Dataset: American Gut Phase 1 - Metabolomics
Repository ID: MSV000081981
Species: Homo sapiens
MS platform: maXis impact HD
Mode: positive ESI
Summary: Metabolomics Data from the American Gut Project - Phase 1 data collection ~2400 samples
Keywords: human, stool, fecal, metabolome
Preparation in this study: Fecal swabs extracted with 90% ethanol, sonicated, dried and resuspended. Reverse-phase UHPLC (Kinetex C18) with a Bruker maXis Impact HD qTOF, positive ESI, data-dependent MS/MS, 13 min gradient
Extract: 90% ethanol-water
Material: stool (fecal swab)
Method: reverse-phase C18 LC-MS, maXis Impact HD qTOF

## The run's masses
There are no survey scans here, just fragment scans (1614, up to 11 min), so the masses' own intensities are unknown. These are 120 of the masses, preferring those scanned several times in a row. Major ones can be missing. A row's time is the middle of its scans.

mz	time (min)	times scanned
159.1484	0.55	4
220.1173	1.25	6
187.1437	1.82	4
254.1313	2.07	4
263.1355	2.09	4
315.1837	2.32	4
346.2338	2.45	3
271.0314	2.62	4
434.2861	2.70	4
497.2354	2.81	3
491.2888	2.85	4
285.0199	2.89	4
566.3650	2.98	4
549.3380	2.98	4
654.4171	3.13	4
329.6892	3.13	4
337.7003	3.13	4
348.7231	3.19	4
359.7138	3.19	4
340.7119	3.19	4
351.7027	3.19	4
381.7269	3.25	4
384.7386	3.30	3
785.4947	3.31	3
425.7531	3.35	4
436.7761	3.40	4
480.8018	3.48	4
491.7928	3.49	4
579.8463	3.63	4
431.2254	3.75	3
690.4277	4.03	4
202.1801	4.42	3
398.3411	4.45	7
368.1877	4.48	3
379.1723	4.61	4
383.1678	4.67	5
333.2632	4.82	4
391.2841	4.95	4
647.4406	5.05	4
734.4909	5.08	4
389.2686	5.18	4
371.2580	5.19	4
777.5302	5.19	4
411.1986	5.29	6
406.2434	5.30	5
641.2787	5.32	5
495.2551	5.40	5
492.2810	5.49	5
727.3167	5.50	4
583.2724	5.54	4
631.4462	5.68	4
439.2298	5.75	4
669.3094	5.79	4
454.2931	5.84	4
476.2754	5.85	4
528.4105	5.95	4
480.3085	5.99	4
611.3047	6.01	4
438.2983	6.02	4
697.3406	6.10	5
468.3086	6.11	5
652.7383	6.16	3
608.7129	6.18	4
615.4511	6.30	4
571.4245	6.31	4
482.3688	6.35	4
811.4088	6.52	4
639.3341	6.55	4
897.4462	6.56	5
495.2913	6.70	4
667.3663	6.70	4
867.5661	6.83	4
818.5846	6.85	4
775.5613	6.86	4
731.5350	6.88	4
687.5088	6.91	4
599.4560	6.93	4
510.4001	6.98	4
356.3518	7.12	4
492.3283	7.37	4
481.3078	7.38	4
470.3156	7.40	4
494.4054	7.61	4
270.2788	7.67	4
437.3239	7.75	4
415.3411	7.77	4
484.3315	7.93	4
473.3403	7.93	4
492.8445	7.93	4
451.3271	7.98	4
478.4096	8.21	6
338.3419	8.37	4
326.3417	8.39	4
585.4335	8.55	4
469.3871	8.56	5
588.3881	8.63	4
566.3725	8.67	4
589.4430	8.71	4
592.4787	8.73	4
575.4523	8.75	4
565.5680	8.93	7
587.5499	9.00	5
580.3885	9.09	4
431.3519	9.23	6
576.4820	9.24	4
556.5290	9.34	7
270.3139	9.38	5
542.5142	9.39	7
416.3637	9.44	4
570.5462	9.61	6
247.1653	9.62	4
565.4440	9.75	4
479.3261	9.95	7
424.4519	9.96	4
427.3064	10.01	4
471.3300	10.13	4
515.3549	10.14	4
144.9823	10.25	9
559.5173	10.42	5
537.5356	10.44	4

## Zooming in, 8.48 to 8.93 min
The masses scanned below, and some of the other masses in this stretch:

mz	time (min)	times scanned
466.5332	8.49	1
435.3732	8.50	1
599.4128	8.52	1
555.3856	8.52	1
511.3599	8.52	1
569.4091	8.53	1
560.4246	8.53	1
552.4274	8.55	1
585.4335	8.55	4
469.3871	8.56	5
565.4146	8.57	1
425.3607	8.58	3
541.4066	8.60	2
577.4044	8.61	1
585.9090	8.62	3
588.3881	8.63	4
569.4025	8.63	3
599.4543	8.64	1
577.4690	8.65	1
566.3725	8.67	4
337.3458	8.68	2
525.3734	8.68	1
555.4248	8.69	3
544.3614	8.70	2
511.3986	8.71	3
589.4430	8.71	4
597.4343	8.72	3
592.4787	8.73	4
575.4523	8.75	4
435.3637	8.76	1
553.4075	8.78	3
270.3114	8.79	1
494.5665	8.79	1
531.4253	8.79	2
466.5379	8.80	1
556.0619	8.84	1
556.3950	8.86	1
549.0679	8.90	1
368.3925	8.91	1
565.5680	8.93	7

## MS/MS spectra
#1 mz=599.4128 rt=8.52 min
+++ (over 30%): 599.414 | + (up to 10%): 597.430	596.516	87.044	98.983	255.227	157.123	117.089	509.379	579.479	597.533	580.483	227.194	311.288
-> Best ion formula, uncertain: C33H59O9+. This scan alone may not settle the call.

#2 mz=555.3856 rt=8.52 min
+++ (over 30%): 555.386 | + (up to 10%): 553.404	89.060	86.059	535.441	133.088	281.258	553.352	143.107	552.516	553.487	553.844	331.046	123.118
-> Fragments with one fitting formula: 89.060 C4H9O2+, 86.059 C4H8NO+.

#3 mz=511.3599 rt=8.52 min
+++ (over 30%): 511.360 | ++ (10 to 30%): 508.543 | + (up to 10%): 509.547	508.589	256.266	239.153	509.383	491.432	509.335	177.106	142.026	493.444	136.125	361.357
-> Best ion formula, uncertain: C27H52NaO7+. Another ion of the same compound would help confirm this.

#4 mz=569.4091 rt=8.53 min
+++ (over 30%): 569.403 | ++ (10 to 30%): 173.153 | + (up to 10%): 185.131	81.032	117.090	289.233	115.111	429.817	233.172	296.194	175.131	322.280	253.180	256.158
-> Not annotated.

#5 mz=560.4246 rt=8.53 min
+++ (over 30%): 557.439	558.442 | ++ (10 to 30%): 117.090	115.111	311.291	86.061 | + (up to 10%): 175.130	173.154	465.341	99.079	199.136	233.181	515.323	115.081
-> Fragments with one fitting formula: 173.154 C10H21O2+, 86.061 C4H8NO+.

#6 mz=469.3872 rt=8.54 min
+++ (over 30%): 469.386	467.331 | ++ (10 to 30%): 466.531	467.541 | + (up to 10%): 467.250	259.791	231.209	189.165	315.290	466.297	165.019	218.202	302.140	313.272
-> Best ion formula, uncertain: C26H54NaO5+. Another ion of the same compound would help confirm this.

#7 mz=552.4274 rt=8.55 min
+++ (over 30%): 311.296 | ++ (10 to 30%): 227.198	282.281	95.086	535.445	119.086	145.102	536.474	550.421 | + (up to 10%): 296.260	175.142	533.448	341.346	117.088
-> Best ion formula, uncertain: C32H58NO6+.

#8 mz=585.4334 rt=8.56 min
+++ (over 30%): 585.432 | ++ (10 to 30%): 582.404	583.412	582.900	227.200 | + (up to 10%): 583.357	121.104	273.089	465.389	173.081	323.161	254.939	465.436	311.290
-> Best ion formula, uncertain: C31H62NaO8+. This scan alone may not settle the call.

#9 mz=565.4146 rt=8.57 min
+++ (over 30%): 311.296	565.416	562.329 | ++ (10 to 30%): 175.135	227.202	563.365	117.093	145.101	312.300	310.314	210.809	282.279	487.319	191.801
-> Fragments with one fitting formula: 145.101 C11H13+.

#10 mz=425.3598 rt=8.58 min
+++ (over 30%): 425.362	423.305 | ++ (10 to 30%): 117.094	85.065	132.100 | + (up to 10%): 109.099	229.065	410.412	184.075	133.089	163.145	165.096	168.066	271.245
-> Best ion formula, uncertain: C26H49O4+. This scan alone may not settle the call.

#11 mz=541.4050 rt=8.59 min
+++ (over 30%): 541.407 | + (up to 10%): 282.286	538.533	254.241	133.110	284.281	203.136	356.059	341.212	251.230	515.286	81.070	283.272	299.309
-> Fragments with one fitting formula: 81.070 C6H9+.

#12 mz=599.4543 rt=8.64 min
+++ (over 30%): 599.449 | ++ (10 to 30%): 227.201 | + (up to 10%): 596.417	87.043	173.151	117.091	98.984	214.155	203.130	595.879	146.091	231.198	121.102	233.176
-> Fragments with one fitting formula: 87.043 C4H7O2+.

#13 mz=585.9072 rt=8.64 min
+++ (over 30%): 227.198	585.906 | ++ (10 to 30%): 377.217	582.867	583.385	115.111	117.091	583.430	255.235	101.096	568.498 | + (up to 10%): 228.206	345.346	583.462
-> Not annotated.

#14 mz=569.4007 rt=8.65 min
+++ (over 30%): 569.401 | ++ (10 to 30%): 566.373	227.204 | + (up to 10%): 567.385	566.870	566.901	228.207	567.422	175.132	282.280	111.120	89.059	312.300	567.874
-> Best ion formula, uncertain: C30H58NaO8+. This scan alone may not settle the call.

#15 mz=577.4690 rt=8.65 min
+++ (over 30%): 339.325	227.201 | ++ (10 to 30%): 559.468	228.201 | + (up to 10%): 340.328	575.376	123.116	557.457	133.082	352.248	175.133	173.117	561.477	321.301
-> Best ion formula, uncertain: C32H65O8+. This scan alone may not settle the call. Confidence 0.79.
Assigned peaks: 123.116 C9H15+; 173.117 C9H17O3+; 175.133 C9H19O3+; 227.201 C14H27O2+; 339.325 C22H43O2+

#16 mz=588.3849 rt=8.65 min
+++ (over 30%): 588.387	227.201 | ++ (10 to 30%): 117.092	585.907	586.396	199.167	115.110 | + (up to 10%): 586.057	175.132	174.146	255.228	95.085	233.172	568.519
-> Fragments with one fitting formula: 117.092 C6H13O2+, 95.085 C7H11+.

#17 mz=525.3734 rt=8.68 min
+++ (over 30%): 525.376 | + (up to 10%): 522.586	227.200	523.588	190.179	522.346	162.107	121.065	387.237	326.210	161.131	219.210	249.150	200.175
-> Best ion formula, uncertain: C28H54NaO7+. Another ion of the same compound would help confirm this.

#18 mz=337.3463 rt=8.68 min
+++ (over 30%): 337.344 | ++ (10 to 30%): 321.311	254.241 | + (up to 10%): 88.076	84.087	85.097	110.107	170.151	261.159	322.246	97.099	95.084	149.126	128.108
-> Best ion formula, uncertain: C23H45O+. This scan alone may not settle the call.

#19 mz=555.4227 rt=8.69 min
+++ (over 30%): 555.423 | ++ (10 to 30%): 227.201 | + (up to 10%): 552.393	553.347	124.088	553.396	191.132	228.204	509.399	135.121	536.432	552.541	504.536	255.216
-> Best ion formula, uncertain: C30H60NaO7+. Confidence 0.59.
Assigned peaks: 227.201 C14H27O2+; 555.423 C30H60NaO7+ (precursor)

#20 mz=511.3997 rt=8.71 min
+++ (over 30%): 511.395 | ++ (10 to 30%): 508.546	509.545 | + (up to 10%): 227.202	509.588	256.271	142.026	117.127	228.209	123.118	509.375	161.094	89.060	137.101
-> Best ion formula, uncertain: C28H56NaO6+. This scan alone may not settle the call.

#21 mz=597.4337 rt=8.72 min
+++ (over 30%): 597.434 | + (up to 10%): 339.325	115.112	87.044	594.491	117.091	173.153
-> Best ion formula, uncertain: C32H62NaO8+. Another ion of the same compound would help confirm this. Confidence 0.77.
Assigned peaks: 87.044 C4H7O2+; 115.112 C7H15O+; 117.091 C6H13O2+; 173.153 C10H21O2+; 339.325 C22H43O2+; 597.434 C32H62NaO8+ (precursor)

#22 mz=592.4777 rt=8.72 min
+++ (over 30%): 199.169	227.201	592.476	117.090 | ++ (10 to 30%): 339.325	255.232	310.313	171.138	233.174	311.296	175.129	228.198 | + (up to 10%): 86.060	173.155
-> Best ion formula, uncertain: C32H66NO8+. Another ion of the same compound would help confirm this. Confidence 0.73.
Assigned peaks: 171.138 C10H19O2+; 199.169 C12H23O2+; 227.201 C14H27O2+; 233.174 C12H25O4+; 255.232 C16H31O2+; 311.296 C20H39O2+; 339.325 C22H43O2+; 592.476 C32H66NO8+ (precursor)

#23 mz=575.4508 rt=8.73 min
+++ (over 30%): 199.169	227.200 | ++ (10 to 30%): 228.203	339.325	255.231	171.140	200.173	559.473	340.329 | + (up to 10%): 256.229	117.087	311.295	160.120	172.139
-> Best ion formula, uncertain: C32H63O8+. This scan alone may not settle the call. Confidence 0.79.
Assigned peaks: 199.169 C12H23O2+; 227.200 C14H27O2+; 255.231 C16H31O2+; 311.295 C20H39O2+; 339.325 C22H43O2+

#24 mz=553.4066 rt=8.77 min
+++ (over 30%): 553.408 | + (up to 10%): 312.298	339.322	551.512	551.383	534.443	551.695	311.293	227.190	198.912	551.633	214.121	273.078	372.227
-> Best ion formula, uncertain: C30H58NaO7+. This scan alone may not settle the call.

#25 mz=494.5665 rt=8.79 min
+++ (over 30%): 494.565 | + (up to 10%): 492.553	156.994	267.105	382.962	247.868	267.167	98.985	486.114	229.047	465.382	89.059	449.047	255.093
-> Best ion formula, uncertain: C34H72N+. This scan alone may not settle the call.

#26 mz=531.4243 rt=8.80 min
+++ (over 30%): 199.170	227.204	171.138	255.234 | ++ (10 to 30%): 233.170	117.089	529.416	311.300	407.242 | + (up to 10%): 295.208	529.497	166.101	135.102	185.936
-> Best ion formula, uncertain: C30H59O7+.

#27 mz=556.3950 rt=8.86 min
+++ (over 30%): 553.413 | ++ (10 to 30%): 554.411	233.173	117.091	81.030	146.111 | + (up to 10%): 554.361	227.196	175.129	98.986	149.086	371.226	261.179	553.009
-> Fragments with one fitting formula: 117.091 C6H13O2+.

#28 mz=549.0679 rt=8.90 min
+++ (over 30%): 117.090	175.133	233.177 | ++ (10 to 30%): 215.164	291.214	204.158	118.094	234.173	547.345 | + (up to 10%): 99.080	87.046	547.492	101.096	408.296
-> Fragments with one fitting formula: 99.080 C6H11O+.

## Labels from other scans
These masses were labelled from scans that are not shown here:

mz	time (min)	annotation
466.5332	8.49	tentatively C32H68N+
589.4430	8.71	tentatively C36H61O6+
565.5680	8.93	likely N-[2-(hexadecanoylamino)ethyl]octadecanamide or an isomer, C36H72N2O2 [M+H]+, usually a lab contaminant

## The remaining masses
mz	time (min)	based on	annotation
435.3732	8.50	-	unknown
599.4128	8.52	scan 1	tentatively C33H59O9+
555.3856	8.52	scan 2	unknown
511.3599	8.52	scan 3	tentatively C27H52NaO7+
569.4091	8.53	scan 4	unknown
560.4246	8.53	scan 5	unknown
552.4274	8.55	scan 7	tentatively C32H58NO6+
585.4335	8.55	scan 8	tentatively C31H62NaO8+
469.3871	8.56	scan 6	tentatively C26H54NaO5+
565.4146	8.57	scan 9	unknown
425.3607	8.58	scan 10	tentatively C26H49O4+
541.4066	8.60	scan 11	unknown
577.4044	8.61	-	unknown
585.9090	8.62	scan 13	unknown
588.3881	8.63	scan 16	unknown
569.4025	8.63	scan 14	tentatively C30H58NaO8+
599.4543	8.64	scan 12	unknown
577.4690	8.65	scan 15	tentatively C32H65O8+
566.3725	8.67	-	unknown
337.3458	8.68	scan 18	tentatively C23H45O+
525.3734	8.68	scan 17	tentatively C28H54NaO7+
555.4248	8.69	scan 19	tentatively C30H60NaO7+
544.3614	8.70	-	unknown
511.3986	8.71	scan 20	tentatively C28H56NaO6+
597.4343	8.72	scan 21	tentatively C32H62NaO8+
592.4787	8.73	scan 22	tentatively C32H66NO8+
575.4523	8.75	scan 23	tentatively C32H63O8+
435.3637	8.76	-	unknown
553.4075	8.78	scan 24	tentatively C30H58NaO7+
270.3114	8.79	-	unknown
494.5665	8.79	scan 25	tentatively C34H72N+
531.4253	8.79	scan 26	tentatively C30H59O7+
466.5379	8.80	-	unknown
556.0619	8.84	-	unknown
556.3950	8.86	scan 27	unknown
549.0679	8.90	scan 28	unknown
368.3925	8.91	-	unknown